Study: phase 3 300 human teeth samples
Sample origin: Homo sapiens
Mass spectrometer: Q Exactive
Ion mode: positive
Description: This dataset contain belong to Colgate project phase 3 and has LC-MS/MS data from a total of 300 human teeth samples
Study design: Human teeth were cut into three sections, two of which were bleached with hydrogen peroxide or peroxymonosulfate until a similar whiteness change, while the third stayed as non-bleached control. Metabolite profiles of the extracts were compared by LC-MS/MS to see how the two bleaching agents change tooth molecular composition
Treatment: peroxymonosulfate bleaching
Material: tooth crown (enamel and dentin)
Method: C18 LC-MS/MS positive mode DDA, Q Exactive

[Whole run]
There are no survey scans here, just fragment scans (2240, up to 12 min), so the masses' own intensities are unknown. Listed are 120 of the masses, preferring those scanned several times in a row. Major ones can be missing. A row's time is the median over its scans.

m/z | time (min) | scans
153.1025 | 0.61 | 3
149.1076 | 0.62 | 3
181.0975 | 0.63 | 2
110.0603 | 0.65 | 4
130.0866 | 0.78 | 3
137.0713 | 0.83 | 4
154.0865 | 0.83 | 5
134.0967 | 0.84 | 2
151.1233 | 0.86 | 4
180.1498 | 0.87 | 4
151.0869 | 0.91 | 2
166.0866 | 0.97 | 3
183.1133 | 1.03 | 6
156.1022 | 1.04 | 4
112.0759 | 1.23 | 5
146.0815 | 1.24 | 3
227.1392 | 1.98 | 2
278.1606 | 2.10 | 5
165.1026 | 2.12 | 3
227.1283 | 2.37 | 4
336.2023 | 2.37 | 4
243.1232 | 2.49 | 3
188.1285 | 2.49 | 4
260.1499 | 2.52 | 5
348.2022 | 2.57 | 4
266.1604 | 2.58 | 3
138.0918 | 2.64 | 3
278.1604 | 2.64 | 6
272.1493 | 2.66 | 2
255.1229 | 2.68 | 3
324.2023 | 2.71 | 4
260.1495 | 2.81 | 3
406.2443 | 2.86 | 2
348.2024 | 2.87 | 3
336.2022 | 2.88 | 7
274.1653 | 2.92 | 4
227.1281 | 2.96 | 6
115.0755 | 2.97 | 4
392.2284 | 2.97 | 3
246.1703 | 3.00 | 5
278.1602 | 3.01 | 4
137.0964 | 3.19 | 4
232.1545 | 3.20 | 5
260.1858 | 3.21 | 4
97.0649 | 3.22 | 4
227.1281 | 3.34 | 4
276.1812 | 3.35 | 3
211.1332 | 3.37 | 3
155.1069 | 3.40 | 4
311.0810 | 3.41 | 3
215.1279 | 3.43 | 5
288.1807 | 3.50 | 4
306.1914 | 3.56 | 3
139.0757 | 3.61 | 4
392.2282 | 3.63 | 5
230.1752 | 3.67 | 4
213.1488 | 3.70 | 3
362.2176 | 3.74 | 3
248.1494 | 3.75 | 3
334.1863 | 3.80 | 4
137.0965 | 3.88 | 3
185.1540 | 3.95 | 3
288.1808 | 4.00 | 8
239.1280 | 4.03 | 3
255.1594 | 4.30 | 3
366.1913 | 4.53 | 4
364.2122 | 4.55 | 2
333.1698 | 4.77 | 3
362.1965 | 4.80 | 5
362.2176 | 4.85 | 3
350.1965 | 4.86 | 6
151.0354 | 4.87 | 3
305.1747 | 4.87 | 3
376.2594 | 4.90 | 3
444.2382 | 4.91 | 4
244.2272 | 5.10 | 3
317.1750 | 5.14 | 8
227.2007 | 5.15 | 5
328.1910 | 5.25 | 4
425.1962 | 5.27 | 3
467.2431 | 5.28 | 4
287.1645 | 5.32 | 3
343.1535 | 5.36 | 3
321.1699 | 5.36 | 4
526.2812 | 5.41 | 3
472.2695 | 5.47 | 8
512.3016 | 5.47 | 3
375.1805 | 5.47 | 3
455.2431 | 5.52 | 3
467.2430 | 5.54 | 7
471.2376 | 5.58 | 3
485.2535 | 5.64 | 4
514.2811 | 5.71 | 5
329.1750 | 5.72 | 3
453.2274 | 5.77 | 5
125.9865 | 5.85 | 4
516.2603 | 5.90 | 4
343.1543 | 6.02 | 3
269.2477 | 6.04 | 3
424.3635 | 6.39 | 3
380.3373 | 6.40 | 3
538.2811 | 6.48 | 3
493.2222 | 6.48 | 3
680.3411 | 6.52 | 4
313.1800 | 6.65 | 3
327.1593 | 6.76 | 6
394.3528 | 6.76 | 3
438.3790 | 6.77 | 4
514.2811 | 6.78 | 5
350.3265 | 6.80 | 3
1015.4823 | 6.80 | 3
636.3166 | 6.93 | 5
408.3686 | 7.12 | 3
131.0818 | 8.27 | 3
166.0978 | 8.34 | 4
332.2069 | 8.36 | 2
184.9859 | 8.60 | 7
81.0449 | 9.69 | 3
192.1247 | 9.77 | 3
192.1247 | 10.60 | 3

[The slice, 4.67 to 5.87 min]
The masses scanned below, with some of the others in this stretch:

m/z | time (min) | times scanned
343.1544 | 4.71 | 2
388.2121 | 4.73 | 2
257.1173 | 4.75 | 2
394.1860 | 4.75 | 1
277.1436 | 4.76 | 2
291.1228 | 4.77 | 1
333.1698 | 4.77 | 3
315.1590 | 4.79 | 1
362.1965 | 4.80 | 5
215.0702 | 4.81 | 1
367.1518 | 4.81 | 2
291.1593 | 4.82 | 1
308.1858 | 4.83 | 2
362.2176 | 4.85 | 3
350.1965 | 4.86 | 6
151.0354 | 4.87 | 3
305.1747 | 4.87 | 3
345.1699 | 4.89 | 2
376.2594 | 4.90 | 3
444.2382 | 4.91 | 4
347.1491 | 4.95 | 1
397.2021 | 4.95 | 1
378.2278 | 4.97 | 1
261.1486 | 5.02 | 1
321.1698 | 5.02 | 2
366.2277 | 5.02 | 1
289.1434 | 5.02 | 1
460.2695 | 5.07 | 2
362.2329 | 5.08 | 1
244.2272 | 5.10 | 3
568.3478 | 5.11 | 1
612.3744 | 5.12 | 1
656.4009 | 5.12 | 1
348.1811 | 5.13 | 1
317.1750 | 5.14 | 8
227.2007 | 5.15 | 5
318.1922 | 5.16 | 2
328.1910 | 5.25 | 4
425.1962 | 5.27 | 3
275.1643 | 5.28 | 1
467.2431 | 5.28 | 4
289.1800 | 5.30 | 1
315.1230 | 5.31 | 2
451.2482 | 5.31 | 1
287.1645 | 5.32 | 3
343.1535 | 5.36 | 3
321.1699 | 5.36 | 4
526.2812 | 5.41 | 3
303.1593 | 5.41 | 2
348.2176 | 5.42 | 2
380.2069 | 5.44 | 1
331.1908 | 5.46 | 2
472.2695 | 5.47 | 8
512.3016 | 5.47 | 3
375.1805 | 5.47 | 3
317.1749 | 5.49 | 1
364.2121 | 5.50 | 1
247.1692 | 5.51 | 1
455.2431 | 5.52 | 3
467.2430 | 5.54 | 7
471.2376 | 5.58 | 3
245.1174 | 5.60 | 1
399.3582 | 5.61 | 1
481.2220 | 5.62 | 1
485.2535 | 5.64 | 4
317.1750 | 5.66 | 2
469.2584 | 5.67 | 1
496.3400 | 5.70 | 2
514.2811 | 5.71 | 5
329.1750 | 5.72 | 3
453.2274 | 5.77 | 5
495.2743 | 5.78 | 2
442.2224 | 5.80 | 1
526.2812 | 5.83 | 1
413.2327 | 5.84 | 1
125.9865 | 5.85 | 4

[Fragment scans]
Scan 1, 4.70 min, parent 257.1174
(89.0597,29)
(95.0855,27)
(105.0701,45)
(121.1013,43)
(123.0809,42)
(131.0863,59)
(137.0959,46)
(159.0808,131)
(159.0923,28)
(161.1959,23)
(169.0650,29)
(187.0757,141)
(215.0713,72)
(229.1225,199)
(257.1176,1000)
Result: Composition C16H17O3+; not identified further. Estimated probability 0.99.
Fragment ions: 95.0855 C7H11+ | 105.0701 C8H9+ | 121.1013 C9H13+ | 131.0863 C10H11+ | 137.0959 C9H13O+ | 159.0808 C11H11O+ (C5H6O2 lost) | 169.0650 C12H9O+ (C4H8O2 lost) | 187.0757 C12H11O2+ (C4H6O lost) | 215.0713 C13H11O3+ (C3H6 lost) | 229.1225 C15H17O2+ (CO lost) | 257.1176 precursor

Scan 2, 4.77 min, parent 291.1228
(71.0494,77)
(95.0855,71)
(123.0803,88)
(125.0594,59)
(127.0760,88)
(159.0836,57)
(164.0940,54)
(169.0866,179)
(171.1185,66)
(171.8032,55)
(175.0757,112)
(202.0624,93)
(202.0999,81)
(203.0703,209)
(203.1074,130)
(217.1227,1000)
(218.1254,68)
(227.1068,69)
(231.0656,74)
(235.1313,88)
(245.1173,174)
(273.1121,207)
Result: Composition C16H19O5+; not identified further. Estimated probability 1.00.
Fragment ions: 71.0494 C4H7O+ | 95.0855 C7H11+ | 125.0594 C7H9O2+ | 127.0760 C7H11O2+ | 169.0866 C9H13O3+ | 175.0757 C11H11O2+ | 203.0703 C12H11O3+ (C4H8O2 lost) | 203.1074 C13H15O2+ (C3H4O3 lost) | 217.1227 C14H17O2+ (C2H2O3 lost) | 227.1068 C15H15O2+ (CH2O2 + H2O lost) | 231.0656 C13H11O4+ (C3H8O lost) | 245.1173 C15H17O3+ (CH2O2 lost) | 273.1121 C16H17O4+ (H2O lost)

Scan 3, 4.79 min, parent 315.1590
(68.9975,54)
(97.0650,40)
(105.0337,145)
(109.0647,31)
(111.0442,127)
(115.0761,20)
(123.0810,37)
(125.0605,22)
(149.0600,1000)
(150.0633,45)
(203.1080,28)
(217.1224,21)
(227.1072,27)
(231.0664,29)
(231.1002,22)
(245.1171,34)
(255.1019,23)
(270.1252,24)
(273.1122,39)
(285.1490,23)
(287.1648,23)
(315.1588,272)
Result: Composition C19H23O4+; not identified further. Estimated probability 0.93.
Fragment ions: 68.9975 C3HO2+ | 97.0650 C6H9O+ | 105.0337 C7H5O+ | 111.0442 C6H7O2+ | 149.0600 C9H9O2+ | 315.1588 precursor

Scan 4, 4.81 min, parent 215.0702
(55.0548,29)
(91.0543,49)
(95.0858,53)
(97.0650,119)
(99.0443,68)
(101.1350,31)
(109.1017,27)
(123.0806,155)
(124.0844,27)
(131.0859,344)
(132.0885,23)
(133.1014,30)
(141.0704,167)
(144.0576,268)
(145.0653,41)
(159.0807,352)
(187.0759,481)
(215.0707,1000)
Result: Composition C13H11O3+; not identified further. Estimated probability 1.00.
Fragment ions: 91.0543 C7H7+ | 99.0443 C5H7O2+ | 131.0859 C10H11+ (C3O3 lost) | 141.0704 C11H9+ (C2H2O3 lost) | 144.0576 C10H8O+• | 145.0653 C10H9O+ (C3H2O2 lost) | 159.0807 C11H11O+ (C2O2 lost) | 187.0759 C12H11O2+ (CO lost) | 215.0707 precursor

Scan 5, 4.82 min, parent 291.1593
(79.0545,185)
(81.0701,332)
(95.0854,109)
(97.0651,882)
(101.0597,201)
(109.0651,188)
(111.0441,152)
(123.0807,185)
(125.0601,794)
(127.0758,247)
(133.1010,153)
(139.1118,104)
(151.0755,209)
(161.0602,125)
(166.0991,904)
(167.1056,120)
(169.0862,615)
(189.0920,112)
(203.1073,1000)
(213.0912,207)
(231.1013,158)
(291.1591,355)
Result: Ion C17H23O4+, likely [M+H]+ of C17H22O4; structure open. Estimated probability 0.90.
Fragment ions: 79.0545 C6H7+ | 81.0701 C6H9+ | 95.0854 C7H11+ | 97.0651 C6H9O+ | 101.0597 C5H9O2+ | 109.0651 C7H9O+ | 111.0441 C6H7O2+ | 125.0601 C7H9O2+ | 127.0758 C7H11O2+ | 133.1010 C10H13+ | 139.1118 C9H15O+ | 151.0755 C9H11O2+ | 161.0602 C10H9O2+ | 166.0991 C10H14O2+• | 169.0862 C9H13O3+ | 189.0920 C12H13O2+ | 203.1073 C13H15O2+ (C4H8O2 lost) | 213.0912 C14H13O2+ | 231.1013 C14H15O3+ (C3H8O lost) | 291.1591 precursor

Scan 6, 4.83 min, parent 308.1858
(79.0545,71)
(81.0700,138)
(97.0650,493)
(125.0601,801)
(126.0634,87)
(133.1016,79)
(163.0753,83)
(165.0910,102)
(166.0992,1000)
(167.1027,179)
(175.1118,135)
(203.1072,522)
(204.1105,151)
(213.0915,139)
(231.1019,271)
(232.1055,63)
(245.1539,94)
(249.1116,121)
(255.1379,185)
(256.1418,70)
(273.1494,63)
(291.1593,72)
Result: Comes out with scan 5, and together they fit one molecule, C17H22O4, as [M+H]+ there and [M+NH4]+ here. That would make the ion C17H26NO4+.
Fragment ions: 79.0545 C6H7+ | 81.0700 C6H9+ | 97.0650 C6H9O+ | 125.0601 C7H9O2+ | 133.1016 C10H13+ | 163.0753 C10H11O2+ | 165.0910 C10H13O2+ | 166.0992 C10H14O2+• | 175.1118 C12H15O+ | 203.1072 C13H15O2+ | 213.0915 C14H13O2+ | 231.1019 C14H15O3+ | 245.1539 C16H21O2+ (CH5NO2 lost) | 255.1379 C17H19O2+ (2 H2O + NH3 lost) | 273.1494 C17H21O3+ (H2O + NH3 lost) | 291.1593 C17H23O4+ (NH3 lost)

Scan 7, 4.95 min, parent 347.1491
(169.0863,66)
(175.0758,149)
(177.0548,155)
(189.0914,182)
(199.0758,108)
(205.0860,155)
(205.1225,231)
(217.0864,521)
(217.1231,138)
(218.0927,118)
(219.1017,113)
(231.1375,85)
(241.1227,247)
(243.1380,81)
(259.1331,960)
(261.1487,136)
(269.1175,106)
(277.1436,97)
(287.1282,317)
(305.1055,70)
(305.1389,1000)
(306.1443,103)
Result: Composition C19H23O6+; not identified further. Estimated probability 1.00.
Fragment ions: 169.0863 C9H13O3+ | 175.0758 C11H11O2+ | 177.0548 C10H9O3+ | 189.0914 C12H13O2+ | 199.0758 C13H11O2+ | 205.0860 C12H13O3+ | 205.1225 C13H17O2+ | 217.0864 C13H13O3+ | 217.1231 C14H17O2+ | 219.1017 C13H15O3+ | 231.1375 C15H19O2+ | 241.1227 C16H17O2+ | 243.1380 C16H19O2+ | 259.1331 C16H19O3+ (C3H4O3 lost) | 261.1487 C16H21O3+ (C3H2O3 lost) | 269.1175 C17H17O3+ (C2H6O3 lost) | 277.1436 C16H21O4+ (C3H2O2 lost) | 287.1282 C17H19O4+ (C2H4O2 lost) | 305.1389 C17H21O5+ (C2H2O lost)

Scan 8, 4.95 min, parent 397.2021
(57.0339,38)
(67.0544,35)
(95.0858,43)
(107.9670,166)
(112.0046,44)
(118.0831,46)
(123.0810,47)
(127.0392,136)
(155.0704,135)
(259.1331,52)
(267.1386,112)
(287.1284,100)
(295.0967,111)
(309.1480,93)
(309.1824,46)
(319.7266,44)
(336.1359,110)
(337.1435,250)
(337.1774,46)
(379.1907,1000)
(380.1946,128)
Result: Best ion formula, uncertain: C24H29O5+. Estimated probability 0.77.
Fragment ions: 95.0858 C7H11+ | 127.0392 C6H7O3+ | 155.0704 C8H11O3+ | 259.1331 C16H19O3+ | 267.1386 C18H19O2+ | 287.1284 C17H19O4+ | 295.0967 C18H15O4+ | 336.1359 C21H20O4+• | 337.1435 C21H21O4+ (C3H8O lost) | 379.1907 C24H27O4+ (H2O lost)

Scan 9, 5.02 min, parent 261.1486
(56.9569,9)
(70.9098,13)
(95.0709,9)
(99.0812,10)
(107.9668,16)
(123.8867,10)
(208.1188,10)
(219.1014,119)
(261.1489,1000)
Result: Best ion formula, uncertain: C16H21O3+. Estimated probability 0.67.
Fragment ions: 99.0812 C6H11O+ | 219.1014 C13H15O3+ (C3H6 lost) | 261.1489 precursor

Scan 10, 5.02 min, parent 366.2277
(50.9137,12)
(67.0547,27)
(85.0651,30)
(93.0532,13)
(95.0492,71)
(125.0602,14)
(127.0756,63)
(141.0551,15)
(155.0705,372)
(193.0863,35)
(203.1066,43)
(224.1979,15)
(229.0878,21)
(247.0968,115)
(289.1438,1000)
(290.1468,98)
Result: Ion C20H32NO5+, likely [M+NH4]+ of C20H28O5; structure open. Estimated probability 0.71.
Fragment ions: 95.0492 C6H7O+ | 127.0756 C7H11O2+ | 155.0705 C8H11O3+ | 203.1066 C13H15O2+ | 289.1438 C17H21O4+

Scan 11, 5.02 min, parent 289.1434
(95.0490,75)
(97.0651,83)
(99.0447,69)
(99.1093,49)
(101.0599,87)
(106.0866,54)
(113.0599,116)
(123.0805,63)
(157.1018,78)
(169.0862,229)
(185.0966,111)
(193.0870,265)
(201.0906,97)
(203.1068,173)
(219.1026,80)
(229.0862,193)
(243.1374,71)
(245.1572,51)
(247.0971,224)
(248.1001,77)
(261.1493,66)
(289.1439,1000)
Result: Composition C17H21O4+; not identified further. Estimated probability 0.99.
Fragment ions: 95.0490 C6H7O+ | 97.0651 C6H9O+ | 99.0447 C5H7O2+ | 101.0599 C5H9O2+ | 113.0599 C6H9O2+ | 157.1018 C12H13+ | 169.0862 C9H13O3+ | 185.0966 C13H13O+ | 193.0870 C11H13O3+ (C6H8O lost) | 201.0906 C13H13O2+ (C4H8O2 lost) | 203.1068 C13H15O2+ (C4H6O2 lost) | 219.1026 C13H15O3+ (C4H6O lost) | 229.0862 C14H13O3+ (C3H8O lost) | 247.0971 C14H15O4+ (C3H6 lost) | 261.1493 C16H21O3+ (CO lost) | 289.1439 precursor

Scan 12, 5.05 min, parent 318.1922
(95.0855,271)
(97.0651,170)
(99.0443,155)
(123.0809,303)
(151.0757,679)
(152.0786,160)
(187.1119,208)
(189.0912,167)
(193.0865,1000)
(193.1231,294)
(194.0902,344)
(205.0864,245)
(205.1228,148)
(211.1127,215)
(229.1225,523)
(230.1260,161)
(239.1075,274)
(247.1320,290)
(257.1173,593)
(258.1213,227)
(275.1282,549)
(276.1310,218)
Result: Best ion formula, uncertain: C15H28NO6+. This scan alone may not settle the call.

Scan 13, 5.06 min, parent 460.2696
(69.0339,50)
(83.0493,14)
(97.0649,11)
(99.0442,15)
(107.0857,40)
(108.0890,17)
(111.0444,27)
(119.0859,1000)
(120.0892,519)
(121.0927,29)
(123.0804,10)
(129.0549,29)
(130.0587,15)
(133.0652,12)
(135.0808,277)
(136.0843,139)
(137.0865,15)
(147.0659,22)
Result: Fragments with one fitting formula: 135.0808 C9H11O+, 119.0859 C9H11+, 69.0339 C4H5O+. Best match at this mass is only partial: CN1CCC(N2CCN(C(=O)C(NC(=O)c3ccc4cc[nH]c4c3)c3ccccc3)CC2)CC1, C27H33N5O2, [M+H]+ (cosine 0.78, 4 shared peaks).

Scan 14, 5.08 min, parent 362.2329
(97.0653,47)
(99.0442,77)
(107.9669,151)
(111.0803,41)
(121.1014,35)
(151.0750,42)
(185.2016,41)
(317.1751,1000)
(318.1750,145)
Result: Best ion formula, uncertain: C21H32NO4+. This spectrum alone may not be enough to confirm it. Estimated probability 0.53.
Fragment ions: 97.0653 C6H9O+ | 99.0442 C5H7O2+ | 111.0803 C7H11O+ | 151.0750 C9H11O2+ | 317.1751 C19H25O4+ (C2H7N lost)

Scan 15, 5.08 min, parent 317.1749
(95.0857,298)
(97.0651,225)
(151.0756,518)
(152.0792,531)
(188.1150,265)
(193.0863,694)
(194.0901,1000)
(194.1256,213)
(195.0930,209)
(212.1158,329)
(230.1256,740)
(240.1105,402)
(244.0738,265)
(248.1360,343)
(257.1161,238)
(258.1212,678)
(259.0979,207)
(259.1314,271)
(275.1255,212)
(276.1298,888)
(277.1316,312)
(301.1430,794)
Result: Composition C19H25O4+; not identified further. This scan alone may not settle the call. Much of the strong signal is not assigned to this ion.

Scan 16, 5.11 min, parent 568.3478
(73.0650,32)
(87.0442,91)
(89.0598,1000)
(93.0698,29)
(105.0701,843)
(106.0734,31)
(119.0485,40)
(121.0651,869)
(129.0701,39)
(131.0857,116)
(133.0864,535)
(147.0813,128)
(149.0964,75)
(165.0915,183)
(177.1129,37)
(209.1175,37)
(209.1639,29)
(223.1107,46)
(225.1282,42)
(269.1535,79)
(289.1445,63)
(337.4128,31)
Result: Ion C30H50NO9+, likely [M+NH4]+ of C30H46O9; structure open. Estimated probability 0.87.
Possible structures for C30H46O9 [M+NH4]+ (probability): CC(c1ccccc1)c1ccc(OCCOCCOCCOCCOCCOCCOCCOCCO)cc1 (in silico) 10% | none of these 90%
Fragment ions: 87.0442 C4H7O2+ | 89.0598 C4H9O2+ | 105.0701 C8H9+ | 119.0485 C8H7O+ | 121.0651 C8H9O+ | 131.0857 C10H11+ | 133.0864 C6H13O3+ | 147.0813 C10H11O+ | 149.0964 C10H13O+ | 165.0915 C10H13O2+ | 225.1282 C16H17O+ | 269.1535 C18H21O2+ | 289.1445 C17H21O4+

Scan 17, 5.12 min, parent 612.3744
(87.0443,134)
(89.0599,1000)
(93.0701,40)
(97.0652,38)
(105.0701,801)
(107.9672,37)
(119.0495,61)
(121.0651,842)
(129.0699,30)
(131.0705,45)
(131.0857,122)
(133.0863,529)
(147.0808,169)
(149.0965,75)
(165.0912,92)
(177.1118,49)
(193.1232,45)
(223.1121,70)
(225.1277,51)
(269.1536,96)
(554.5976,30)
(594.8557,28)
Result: Ion C32H54NO10+, likely [M+NH4]+ of C32H50O10; structure open. Estimated probability 0.89.
Possible structures for C32H50O10 [M+NH4]+ (probability): CC(c1ccccc1)c1ccc(OCCOCCOCCOCCOCCOCCOCCOCCOCCO)cc1 (in silico) 9% | OCCOCCOCCOCCOCCOCCOCCOCCOCCOc1ccccc1CCc1ccccc1 (in silico) 3% | none of these 88%
Fragment ions: 87.0443 C4H7O2+ | 89.0599 C4H9O2+ | 105.0701 C8H9+ | 119.0495 C8H7O+ | 121.0651 C8H9O+ | 131.0705 C6H11O3+ | 131.0857 C10H11+ | 133.0863 C6H13O3+ | 147.0808 C10H11O+ | 149.0965 C10H13O+ | 165.0912 C10H13O2+ | 177.1118 C8H17O4+ | 193.1232 C12H17O2+ | 223.1121 C16H15O+ | 225.1277 C16H17O+ | 269.1536 C18H21O2+

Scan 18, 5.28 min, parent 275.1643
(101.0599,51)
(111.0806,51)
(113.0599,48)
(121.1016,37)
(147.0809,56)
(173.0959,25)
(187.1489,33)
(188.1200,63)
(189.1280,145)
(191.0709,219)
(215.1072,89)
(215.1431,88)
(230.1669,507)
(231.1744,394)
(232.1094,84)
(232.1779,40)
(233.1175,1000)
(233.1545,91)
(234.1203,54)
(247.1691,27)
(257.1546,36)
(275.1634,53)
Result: Composition C17H23O3+; not identified further. Estimated probability 0.93.
Fragment ions: 101.0599 C5H9O2+ | 111.0806 C7H11O+ | 113.0599 C6H9O2+ | 147.0809 C10H11O+ | 189.1280 C13H17O+ (C4H6O2 lost) | 191.0709 C11H11O3+ (C6H12 lost) | 215.1072 C14H15O2+ (C3H8O lost) | 215.1431 C15H19O+ (C2H4O2 lost) | 230.1669 C16H22O+• | 231.1744 C16H23O+ (CO2 lost) | 233.1175 C14H17O3+ (C3H6 lost) | 233.1545 C15H21O2+ (C2H2O lost) | 275.1634 precursor

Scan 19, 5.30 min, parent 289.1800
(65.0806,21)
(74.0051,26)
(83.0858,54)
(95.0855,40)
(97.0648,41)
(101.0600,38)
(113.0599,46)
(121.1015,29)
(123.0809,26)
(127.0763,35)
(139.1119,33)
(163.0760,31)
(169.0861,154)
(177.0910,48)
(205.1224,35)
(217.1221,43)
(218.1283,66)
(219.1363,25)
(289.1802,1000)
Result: Composition C18H25O3+; not identified further. Estimated probability 0.95.
Fragment ions: 83.0858 C6H11+ | 95.0855 C7H11+ | 97.0648 C6H9O+ | 101.0600 C5H9O2+ | 113.0599 C6H9O2+ | 121.1015 C9H13+ | 127.0763 C7H11O2+ | 139.1119 C9H15O+ | 163.0760 C10H11O2+ | 169.0861 C9H13O3+ | 177.0910 C11H13O2+ | 205.1224 C13H17O2+ (C5H8O lost) | 217.1221 C14H17O2+ (C4H8O lost) | 289.1802 precursor

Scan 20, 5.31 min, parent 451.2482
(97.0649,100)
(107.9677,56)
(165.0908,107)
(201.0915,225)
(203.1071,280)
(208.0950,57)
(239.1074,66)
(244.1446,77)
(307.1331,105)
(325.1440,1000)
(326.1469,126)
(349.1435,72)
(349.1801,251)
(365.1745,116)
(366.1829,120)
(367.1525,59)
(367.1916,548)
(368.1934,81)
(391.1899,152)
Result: Precursor ion composition C28H35O5+; no structure assigned.
Fragment ions: 97.0649 C6H9O+ | 165.0908 C10H13O2+ | 201.0915 C13H13O2+ | 203.1071 C13H15O2+ | 239.1074 C16H15O2+ | 307.1331 C20H19O3+ | 325.1440 C20H21O4+ | 349.1435 C22H21O4+ | 349.1801 C23H25O3+ | 365.1745 C23H25O4+ (C5H10O lost) | 366.1829 C23H26O4+• | 367.1916 C23H27O4+ (C5H8O lost) | 391.1899 C25H27O4+ (C3H8O lost)

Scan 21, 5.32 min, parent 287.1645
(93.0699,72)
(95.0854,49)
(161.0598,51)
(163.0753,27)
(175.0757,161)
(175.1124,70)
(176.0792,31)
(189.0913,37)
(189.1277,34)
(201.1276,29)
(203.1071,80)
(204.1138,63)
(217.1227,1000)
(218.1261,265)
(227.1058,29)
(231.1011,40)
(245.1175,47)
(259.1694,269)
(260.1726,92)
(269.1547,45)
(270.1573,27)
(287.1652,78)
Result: Composition C18H23O3+; not identified further. Estimated probability 0.99.
Fragment ions: 93.0699 C7H9+ | 95.0854 C7H11+ | 161.0598 C10H9O2+ | 175.0757 C11H11O2+ | 175.1124 C12H15O+ | 203.1071 C13H15O2+ (C5H8O lost) | 217.1227 C14H17O2+ (C4H6O lost) | 245.1175 C15H17O3+ (C3H6 lost) | 259.1694 C17H23O2+ (CO lost) | 269.1547 C18H21O2+ (H2O lost) | 287.1652 precursor

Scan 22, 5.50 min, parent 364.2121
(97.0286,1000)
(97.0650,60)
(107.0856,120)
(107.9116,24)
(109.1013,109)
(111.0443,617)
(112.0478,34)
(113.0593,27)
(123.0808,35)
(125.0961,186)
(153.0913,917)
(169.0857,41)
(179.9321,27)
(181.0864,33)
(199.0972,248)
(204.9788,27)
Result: Best ion formula, uncertain: C20H30NO5+. Estimated probability 0.89.
Fragment ions: 97.0286 C5H5O2+ | 97.0650 C6H9O+ | 107.0856 C8H11+ | 109.1013 C8H13+ | 111.0443 C6H7O2+ | 125.0961 C8H13O+ | 153.0913 C9H13O2+ | 169.0857 C9H13O3+ | 199.0972 C10H15O4+

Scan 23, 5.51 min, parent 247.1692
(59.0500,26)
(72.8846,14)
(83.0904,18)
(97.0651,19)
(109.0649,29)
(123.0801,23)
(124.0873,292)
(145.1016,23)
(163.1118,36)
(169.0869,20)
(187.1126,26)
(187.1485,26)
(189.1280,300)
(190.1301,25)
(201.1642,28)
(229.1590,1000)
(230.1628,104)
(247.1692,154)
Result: The ion is best explained as C16H23O2+.
Fragment ions: 189.1280 C13H17O+ (C3H6O lost) | 229.1590 C16H21O+ (H2O lost) | 247.1692 precursor

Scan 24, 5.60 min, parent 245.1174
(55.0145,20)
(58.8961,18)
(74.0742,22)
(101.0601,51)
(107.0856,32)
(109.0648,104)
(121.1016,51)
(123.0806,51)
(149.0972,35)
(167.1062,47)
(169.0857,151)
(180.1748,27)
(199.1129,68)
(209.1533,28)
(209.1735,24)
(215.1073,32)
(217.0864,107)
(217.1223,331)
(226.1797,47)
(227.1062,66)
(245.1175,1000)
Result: Composition C15H17O3+; not identified further. Estimated probability 1.00.
Fragment ions: 101.0601 C5H9O2+ | 107.0856 C8H11+ | 109.0648 C7H9O+ | 121.1016 C9H13+ | 149.0972 C10H13O+ (C5H4O2 lost) | 169.0857 C9H13O3+ (C6H4 lost) | 199.1129 C14H15O+ (CH2O2 lost) | 215.1073 C14H15O2+ (CH2O lost) | 217.0864 C13H13O3+ (C2H4 lost) | 217.1223 C14H17O2+ (CO lost) | 227.1062 C15H15O2+ (H2O lost) | 245.1175 precursor

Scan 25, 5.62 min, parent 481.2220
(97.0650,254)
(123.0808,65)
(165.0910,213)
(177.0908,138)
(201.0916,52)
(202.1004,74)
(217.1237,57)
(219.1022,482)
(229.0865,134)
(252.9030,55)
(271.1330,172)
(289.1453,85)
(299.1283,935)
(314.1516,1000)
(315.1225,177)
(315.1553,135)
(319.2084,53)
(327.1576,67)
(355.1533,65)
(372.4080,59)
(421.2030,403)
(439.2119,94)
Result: Fragments with one fitting formula: 97.0650 C6H9O+.

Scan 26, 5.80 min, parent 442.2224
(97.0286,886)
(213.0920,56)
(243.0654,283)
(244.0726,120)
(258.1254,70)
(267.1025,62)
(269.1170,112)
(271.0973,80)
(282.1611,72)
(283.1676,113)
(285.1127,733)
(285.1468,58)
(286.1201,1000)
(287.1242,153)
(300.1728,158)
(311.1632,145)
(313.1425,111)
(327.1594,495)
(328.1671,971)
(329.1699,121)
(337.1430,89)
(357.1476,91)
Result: Ion C25H32NO6+, likely [M+NH4]+ of C25H28O6; structure open. Estimated probability 0.90.
Fragment ions: 97.0286 C5H5O2+ | 213.0920 C14H13O2+ | 243.0654 C14H11O4+ | 244.0726 C14H12O4+• | 267.1025 C17H15O3+ | 269.1170 C17H17O3+ | 271.0973 C16H15O4+ | 285.1127 C17H17O4+ | 286.1201 C17H18O4+• | 300.1728 C19H24O3+• | 327.1594 C20H23O4+ | 328.1671 C20H24O4+• | 337.1430 C21H21O4+

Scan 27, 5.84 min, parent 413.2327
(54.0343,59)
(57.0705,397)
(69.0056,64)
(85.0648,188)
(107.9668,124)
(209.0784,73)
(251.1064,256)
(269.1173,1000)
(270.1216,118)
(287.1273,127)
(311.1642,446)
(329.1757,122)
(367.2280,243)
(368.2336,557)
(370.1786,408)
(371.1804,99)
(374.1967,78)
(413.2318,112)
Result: Ion C25H33O5+, likely [M+H]+ of C25H32O5; structure open. Estimated probability 0.87.
Fragment ions: 57.0705 C4H9+ | 85.0648 C5H9O+ | 251.1064 C17H15O2+ | 269.1173 C17H17O3+ | 311.1642 C20H23O3+ | 329.1757 C20H25O4+ (C5H8O lost) | 367.2280 C24H31O3+ (CH2O2 lost) | 370.1786 C22H26O5+• | 413.2318 precursor

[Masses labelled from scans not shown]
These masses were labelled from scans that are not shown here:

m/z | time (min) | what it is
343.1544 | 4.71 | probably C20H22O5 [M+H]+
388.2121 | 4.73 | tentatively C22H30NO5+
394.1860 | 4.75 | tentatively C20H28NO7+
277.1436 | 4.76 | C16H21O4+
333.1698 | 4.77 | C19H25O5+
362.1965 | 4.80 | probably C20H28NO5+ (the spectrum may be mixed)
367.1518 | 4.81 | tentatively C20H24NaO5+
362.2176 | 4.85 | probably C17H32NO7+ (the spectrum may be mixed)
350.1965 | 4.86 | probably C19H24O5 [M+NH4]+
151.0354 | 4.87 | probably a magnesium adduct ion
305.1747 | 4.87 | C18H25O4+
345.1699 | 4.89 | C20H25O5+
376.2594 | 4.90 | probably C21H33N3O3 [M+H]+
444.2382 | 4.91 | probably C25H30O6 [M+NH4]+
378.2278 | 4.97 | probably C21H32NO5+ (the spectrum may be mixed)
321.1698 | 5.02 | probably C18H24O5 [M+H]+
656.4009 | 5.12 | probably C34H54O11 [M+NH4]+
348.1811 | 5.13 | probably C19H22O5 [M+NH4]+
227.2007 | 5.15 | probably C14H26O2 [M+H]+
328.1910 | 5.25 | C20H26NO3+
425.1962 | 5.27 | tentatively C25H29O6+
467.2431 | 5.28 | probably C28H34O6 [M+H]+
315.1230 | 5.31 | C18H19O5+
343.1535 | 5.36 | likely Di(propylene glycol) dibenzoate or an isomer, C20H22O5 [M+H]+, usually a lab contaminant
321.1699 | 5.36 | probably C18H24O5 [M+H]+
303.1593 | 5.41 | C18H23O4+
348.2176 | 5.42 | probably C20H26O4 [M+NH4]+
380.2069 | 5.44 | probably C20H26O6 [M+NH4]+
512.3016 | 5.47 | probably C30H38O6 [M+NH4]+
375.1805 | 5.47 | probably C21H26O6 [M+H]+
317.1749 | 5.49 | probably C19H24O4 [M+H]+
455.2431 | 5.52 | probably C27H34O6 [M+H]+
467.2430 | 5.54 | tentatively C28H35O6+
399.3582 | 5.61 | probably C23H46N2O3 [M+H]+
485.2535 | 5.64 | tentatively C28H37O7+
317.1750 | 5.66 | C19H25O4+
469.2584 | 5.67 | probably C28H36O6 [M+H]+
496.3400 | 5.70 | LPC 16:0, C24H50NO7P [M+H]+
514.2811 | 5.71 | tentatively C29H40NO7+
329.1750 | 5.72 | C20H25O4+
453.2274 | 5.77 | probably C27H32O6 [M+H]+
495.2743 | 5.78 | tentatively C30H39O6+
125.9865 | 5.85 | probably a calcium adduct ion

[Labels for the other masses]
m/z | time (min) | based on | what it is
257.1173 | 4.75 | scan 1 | C16H17O3+
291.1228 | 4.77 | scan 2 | C16H19O5+
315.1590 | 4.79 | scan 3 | C19H23O4+
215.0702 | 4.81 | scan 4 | C13H11O3+
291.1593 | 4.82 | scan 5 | probably C17H22O4 [M+H]+
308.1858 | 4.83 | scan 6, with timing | probably [M+NH4]+ of the molecule that gives 291.1593 (C17H22O4)
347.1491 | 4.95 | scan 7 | C19H23O6+
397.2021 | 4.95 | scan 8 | tentatively C24H29O5+
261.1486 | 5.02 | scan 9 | tentatively C16H21O3+
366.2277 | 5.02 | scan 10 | probably C20H28O5 [M+NH4]+
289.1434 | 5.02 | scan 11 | C17H21O4+
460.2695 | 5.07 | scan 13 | not assigned
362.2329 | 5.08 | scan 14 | tentatively C21H32NO4+
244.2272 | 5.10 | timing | probably [M+NH4]+ of the molecule that gives 227.2007 (C14H26O2)
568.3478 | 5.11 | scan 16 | probably C30H46O9 [M+NH4]+
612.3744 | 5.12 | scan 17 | probably C32H50O10 [M+NH4]+
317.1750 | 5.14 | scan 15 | probably C19H25O4+ (the spectrum may be mixed)
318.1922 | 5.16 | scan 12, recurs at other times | tentatively C15H28NO6+ (perhaps background, or a peak's tail)
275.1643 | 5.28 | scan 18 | C17H23O3+
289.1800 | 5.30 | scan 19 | C18H25O3+
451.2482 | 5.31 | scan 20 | C28H35O5+
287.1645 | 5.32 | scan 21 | C18H23O3+
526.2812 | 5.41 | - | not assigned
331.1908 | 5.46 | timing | probably [M+H]+ of the molecule that gives 348.2176 (C20H26O4)
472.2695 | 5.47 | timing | probably [M+NH4]+ of the molecule that gives 455.2431 (C27H34O6)
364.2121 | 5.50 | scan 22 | tentatively C20H30NO5+
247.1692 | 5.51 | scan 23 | C16H23O2+
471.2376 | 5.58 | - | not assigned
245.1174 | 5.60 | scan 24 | C15H17O3+
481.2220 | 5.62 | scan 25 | not assigned
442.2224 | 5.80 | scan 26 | probably C25H28O6 [M+NH4]+
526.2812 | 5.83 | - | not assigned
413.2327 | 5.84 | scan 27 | probably C25H32O5 [M+H]+

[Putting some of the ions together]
- At 4.82 min, 2 masses probably come from one molecule, C17H22O4: 291.1593 [M+H]+ and 308.1858 [M+NH4]+.
- At 5.15 min, 2 masses probably come from one molecule, C14H26O2: 227.2007 [M+H]+ and 244.2272 [M+NH4]+.
- At 5.42 min, 2 masses probably come from one molecule, C20H26O4: 348.2176 [M+NH4]+ and 331.1908 [M+H]+.
- At 5.52 min, 2 masses probably come from one molecule, C27H34O6: 455.2431 [M+H]+ and 472.2695 [M+NH4]+.